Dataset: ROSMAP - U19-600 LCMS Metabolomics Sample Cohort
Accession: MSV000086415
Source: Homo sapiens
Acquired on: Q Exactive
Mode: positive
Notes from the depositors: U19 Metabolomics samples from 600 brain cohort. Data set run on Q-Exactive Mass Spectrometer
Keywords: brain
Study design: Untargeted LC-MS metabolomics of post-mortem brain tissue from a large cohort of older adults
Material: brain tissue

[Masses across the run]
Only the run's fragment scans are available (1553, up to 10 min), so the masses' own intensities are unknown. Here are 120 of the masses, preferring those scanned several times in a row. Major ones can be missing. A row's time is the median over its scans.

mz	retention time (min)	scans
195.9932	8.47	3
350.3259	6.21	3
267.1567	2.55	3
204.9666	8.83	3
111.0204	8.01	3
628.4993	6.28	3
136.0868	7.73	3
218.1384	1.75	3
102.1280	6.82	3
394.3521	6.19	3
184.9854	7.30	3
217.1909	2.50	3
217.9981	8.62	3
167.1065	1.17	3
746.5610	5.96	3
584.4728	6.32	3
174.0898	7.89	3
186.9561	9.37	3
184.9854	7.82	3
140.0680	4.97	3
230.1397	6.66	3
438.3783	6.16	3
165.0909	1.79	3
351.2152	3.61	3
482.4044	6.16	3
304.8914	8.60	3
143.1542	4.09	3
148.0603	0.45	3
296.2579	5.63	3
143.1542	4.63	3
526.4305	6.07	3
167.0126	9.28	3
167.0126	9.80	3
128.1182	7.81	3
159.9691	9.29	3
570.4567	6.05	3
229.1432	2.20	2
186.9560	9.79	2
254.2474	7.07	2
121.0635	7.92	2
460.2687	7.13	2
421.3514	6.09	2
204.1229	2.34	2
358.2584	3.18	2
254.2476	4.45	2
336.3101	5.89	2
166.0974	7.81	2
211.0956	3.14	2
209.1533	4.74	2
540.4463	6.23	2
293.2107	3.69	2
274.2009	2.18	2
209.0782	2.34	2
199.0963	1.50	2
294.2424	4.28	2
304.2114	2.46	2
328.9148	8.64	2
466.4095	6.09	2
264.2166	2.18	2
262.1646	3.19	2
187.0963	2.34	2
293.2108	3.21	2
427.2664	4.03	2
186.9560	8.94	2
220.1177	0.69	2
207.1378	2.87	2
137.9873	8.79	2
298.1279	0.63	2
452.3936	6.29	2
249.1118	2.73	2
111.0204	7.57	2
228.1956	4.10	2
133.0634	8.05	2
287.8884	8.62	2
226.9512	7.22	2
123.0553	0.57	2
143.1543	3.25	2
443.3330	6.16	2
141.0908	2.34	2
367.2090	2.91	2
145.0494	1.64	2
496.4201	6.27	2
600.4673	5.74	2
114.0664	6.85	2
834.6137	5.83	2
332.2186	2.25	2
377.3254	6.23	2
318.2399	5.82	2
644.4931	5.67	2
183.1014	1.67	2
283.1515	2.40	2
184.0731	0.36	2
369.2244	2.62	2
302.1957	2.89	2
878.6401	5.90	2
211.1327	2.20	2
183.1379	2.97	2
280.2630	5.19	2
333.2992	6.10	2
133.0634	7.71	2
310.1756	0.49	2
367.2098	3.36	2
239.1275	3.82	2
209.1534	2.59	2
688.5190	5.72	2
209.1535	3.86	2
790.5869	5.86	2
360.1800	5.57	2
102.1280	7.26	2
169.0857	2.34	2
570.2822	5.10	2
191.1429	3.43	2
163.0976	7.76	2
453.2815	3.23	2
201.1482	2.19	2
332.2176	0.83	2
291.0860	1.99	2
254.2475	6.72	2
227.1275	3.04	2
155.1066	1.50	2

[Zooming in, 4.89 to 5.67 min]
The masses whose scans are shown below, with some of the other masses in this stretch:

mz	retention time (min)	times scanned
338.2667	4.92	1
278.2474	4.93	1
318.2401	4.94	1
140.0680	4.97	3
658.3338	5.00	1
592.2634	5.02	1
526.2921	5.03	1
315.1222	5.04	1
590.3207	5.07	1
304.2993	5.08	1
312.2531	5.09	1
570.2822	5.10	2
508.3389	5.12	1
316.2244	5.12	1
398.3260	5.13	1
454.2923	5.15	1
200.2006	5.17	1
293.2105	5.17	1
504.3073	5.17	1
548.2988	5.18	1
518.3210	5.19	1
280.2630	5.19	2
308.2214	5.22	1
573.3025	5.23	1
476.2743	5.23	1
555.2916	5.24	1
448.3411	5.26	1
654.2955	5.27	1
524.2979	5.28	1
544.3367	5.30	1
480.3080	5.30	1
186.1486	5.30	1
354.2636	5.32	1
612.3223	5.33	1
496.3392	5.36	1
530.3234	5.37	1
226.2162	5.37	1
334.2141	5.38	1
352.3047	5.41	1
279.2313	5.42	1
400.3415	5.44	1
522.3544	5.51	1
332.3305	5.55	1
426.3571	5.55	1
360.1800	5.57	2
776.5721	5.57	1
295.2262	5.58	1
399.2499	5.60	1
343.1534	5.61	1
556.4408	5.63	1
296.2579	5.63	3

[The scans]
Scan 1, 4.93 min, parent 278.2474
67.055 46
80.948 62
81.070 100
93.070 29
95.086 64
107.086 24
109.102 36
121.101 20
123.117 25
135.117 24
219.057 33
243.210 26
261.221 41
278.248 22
Assigned product ions: 261.221 C18H29O+, 109.102 C8H13+, 95.086 C7H11+, 93.070 C7H9+, 81.070 C6H9+, 67.055 C5H7+. The ion is C18H32NO+. (p = 0.96)

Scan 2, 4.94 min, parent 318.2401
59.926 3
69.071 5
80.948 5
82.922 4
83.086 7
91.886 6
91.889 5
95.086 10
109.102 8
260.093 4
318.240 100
The ion is C18H33NNaO2+. This ion alone may not settle the call. (p = 0.98)

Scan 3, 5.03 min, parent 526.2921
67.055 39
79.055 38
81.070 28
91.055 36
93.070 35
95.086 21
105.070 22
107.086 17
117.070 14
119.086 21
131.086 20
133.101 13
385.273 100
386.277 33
Fragments: 385.273 C25H37O3+, 79.055 C6H7+, 67.055 C5H7+. Lipid: LPE 22:6 (C27H44NO7P, [M+H]+). The chain is known only by its carbons and double bonds.

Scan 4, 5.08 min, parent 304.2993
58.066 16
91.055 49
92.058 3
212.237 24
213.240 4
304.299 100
Benzododecinium, CCCCCCCCCCCC[N+](C)(C)Cc1ccccc1 or a close isomer (C21H38N, [M]+). (p = 0.97)

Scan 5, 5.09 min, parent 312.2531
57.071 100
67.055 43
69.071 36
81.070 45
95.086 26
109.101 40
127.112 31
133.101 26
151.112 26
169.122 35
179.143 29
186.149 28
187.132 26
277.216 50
Fragments: 277.216 C18H29O2+, 81.070 C6H9+, 67.055 C5H7+, 57.071 C4H9+. The ion is C18H34NO3+. (p = 0.99)

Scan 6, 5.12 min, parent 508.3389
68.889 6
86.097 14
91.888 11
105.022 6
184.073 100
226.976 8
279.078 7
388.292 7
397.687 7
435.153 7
Assigned ions: 184.073 C5H15NO4P+, 86.097 C5H12N+. Probably LPC 17:1, C25H50NO7P, as [M+H]+. (p = 0.82)

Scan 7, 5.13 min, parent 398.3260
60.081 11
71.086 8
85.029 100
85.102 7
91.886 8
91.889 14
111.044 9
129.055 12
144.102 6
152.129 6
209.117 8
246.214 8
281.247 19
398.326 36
Peaks explained: 281.247 C18H33O2+, 129.055 C6H9O3+, 85.029 C4H5O2+, 60.081 C3H10N+. The ion is C23H44NO4+. (p = 0.99) Class: Fatty Acyls.

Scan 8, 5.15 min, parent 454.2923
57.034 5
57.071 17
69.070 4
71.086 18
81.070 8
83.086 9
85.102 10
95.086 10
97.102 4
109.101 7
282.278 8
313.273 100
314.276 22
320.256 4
Fragment formulas: 313.273 C19H37O3+, 95.086 C7H11+, 71.086 C5H11+, 57.071 C4H9+. [M+H]+ of LPE 16:0, C21H44NO7P (rule-based lipid annotation). Branching and the place of the chain on the backbone are not determined.

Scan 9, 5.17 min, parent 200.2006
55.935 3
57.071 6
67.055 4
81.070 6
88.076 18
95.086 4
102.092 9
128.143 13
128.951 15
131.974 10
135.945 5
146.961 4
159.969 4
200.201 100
Peaks explained: 128.143 C8H18N+, 102.092 C5H12NO+, 95.086 C7H11+, 88.076 C4H10NO+, 81.070 C6H9+, 57.071 C4H9+. Likely formula C12H25NO ([M+H]+, ion C12H26NO+). (p = 0.92)

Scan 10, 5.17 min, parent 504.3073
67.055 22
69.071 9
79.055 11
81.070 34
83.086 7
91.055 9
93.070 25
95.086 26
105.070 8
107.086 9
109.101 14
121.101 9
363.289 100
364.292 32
Peaks explained: 95.086 C7H11+, 81.070 C6H9+. [M+H]+ of LPE 20:3, C25H46NO7P (rule-based lipid annotation). The chain is known only by its carbons and double bonds.

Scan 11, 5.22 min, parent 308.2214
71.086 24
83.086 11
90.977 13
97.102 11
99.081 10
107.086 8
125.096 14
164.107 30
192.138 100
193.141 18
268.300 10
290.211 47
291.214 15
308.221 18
Fragment formulas: 290.211 C18H28NO2+, 192.138 C12H18NO+, 164.107 C10H14NO+, 71.086 C5H11+. Likely formula C18H29NO3 ([M+H]+, ion C18H30NO3+). (p = 0.91)

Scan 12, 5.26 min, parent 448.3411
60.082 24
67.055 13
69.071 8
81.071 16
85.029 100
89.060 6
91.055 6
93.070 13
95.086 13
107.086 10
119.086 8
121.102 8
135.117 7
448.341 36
Assigned product ions: 95.086 C7H11+, 93.070 C7H9+, 85.029 C4H5O2+, 81.071 C6H9+, 67.055 C5H7+, 60.082 C3H10N+. CAR 20:4, C27H45NO4, [M+H]+ (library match). Double-bond position and branching are not determined.

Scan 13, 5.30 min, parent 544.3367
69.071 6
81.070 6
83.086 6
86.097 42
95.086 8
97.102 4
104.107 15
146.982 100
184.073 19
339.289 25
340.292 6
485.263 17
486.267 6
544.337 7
Peaks explained: 485.263 C23H43NaO7P+, 146.982 C2H5NaO4P+, 86.097 C5H12N+. Lipid LPC 18:1 (C26H52NO7P, [M+Na]+); chains and positions are not fixed. (p = 0.91)

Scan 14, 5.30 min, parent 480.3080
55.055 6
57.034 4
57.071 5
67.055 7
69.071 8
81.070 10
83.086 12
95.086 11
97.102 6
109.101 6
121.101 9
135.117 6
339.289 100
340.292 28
Assigned product ions: 339.289 C21H39O3+, 83.086 C6H11+. Level 3: LPE 18:1 | C23H46NO7P | [M+H]+.

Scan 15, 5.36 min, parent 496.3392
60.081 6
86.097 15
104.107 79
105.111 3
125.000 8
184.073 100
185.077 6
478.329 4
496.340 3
Fragments are those of a lysophosphatidylcholine. Mass fits LPC 16:0, C24H50NO7P, as [M+H]+. The spectrum gives chain length, not branching or attachment site.

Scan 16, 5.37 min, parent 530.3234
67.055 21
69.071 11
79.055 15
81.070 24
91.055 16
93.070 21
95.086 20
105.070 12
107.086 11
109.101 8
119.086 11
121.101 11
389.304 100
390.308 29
Assigned product ions: 81.070 C6H9+, 67.055 C5H7+. Lipid: LPE 22:4 (C27H48NO7P, [M+H]+).

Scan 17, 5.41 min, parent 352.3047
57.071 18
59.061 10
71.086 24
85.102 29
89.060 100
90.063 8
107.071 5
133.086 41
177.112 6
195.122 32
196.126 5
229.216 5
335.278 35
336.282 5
Assigned ions: 195.122 C8H19O5+, 107.071 C4H11O3+, 85.102 C6H13+, 71.086 C5H11+, 57.071 C4H9+. Likely formula C18H38O5 ([M+NH4]+, ion C18H42NO5+). (p = 0.95).
Structure candidates for C18H38O5 [M+NH4]+, most likely first: 2-[2-[2-(2-decoxyethoxy)ethoxy]ethoxy]ethanol, CCCCCCCCCCOCCOCCOCCOCCO: 37%; 2-[2-[2-[2-(8-methylnonoxy)ethoxy]ethoxy]ethoxy]ethanol, CC(C)CCCCCCCOCCOCCOCCOCCO: 5%; not listed: 58%

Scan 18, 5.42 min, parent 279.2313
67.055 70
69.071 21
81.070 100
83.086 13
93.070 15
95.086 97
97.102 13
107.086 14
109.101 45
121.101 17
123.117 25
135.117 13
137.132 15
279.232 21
Assigned product ions: 123.117 C9H15+, 109.101 C8H13+, 95.086 C7H11+, 81.070 C6H9+, 69.071 C5H9+, 67.055 C5H7+. The ion is C18H31O2+. (p = 1.00)

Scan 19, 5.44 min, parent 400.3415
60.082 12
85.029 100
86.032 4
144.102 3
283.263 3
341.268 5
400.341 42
Assigned product ions: 85.029 C4H5O2+, 60.082 C3H10N+. The ion is C23H46NO4+. (p = 1.00) Class: Fatty Acyls.

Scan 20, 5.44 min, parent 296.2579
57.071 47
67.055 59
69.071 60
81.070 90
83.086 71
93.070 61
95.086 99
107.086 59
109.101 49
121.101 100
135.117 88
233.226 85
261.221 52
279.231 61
Peaks explained: 121.101 C9H13+, 95.086 C7H11+, 81.070 C6H9+. The ion is C18H34NO2+. (p = 0.98)

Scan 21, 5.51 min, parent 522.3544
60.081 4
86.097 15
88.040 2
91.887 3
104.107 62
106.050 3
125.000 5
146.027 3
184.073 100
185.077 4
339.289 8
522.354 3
Assigned ions: 184.073 C5H15NO4P+, 104.107 C5H14NO+, 86.097 C5H12N+. Lipid: LPC 18:1 (C26H52NO7P, [M+H]+). The chain is known only by its carbons and double bonds.

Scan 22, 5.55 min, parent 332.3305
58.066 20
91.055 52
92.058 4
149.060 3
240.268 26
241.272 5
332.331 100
Peaks explained: 240.268 C16H34N+, 91.055 C7H7+. Benzyl-dimethyl-tetradecylammonium, CCCCCCCCCCCCCC[N+](C)(C)Cc1ccccc1 or a close isomer (C23H42N, [M]+). (p = 0.97)

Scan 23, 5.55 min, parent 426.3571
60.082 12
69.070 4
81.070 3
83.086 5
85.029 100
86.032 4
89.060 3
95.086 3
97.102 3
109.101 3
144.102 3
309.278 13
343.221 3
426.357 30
Peaks explained: 309.278 C20H37O2+, 85.029 C4H5O2+, 60.082 C3H10N+. The ion is C25H48NO4+. (p = 1.00)

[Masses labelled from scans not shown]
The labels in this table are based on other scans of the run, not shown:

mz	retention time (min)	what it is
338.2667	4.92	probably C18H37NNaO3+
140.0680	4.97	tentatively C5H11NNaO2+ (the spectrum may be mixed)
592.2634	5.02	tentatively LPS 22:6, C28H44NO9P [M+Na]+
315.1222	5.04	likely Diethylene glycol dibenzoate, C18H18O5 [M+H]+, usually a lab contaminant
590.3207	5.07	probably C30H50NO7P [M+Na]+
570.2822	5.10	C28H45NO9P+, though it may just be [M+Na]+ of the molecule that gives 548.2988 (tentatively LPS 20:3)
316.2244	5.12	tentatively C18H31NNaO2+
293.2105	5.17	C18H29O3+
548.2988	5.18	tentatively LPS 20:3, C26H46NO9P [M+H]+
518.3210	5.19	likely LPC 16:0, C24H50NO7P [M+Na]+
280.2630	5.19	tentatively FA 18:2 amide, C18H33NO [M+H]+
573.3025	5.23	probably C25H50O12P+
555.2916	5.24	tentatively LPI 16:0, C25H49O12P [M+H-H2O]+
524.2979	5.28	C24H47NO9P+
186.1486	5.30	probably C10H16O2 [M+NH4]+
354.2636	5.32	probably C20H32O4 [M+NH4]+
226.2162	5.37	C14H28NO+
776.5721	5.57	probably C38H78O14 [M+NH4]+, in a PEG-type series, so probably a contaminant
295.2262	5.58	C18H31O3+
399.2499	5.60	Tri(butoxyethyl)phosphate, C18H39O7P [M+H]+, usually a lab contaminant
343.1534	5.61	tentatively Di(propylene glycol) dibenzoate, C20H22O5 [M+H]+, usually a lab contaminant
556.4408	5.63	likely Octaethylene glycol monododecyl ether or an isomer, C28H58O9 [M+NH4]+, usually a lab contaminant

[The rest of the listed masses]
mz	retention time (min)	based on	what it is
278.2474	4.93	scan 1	C18H32NO+
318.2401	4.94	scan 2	probably C18H33NNaO2+
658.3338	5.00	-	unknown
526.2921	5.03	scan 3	LPE 22:6, C27H44NO7P [M+H]+
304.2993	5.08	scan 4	Benzododecinium or an isomer, C21H38N [M]+, usually a lab contaminant
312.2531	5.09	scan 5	C18H34NO3+
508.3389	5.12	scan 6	likely LPC 17:1, C25H50NO7P [M+H]+
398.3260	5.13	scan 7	C23H44NO4+
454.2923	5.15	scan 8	LPE 16:0, C21H44NO7P [M+H]+
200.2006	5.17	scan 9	probably C12H25NO [M+H]+
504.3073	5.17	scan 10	LPE 20:3, C25H46NO7P [M+H]+
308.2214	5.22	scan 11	probably C18H29NO3 [M+H]+
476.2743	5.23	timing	probably [M+Na]+ of the molecule that gives 454.2923 (LPE 16:0)
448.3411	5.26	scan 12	putatively CAR 20:4, C27H45NO4 [M+H]+
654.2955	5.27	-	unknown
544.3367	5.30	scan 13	LPC 18:1, C26H52NO7P [M+Na]+
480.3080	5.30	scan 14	LPE 18:1, C23H46NO7P [M+H]+
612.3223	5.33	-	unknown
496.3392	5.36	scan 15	LPC 16:0, C24H50NO7P [M+H]+
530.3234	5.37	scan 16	LPE 22:4, C27H48NO7P [M+H]+
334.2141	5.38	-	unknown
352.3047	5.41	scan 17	probably C18H38O5 [M+NH4]+
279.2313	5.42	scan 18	C18H31O2+
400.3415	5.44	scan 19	C23H46NO4+
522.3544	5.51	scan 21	LPC 18:1, C26H52NO7P [M+H]+
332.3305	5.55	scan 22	Benzyl-dimethyl-tetradecylammonium or an isomer, C23H42N [M]+, usually a lab contaminant
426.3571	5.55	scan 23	C25H48NO4+
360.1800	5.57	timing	probably [M+NH4]+ of the molecule that gives 343.1534 (tentatively Di(propylene glycol) dibenzoate), usually a lab contaminant
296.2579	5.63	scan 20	C18H34NO2+

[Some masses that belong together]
- At 5.15 min, 2 masses probably come from one molecule, LPE 16:0 (C21H44NO7P): 454.2923 [M+H]+ and 476.2743 [M+Na]+.
- At 5.61 min, 2 masses probably come from one molecule, tentatively Di(propylene glycol) dibenzoate (C20H22O5), usually a lab contaminant: 343.1534 [M+H]+ and 360.1800 [M+NH4]+.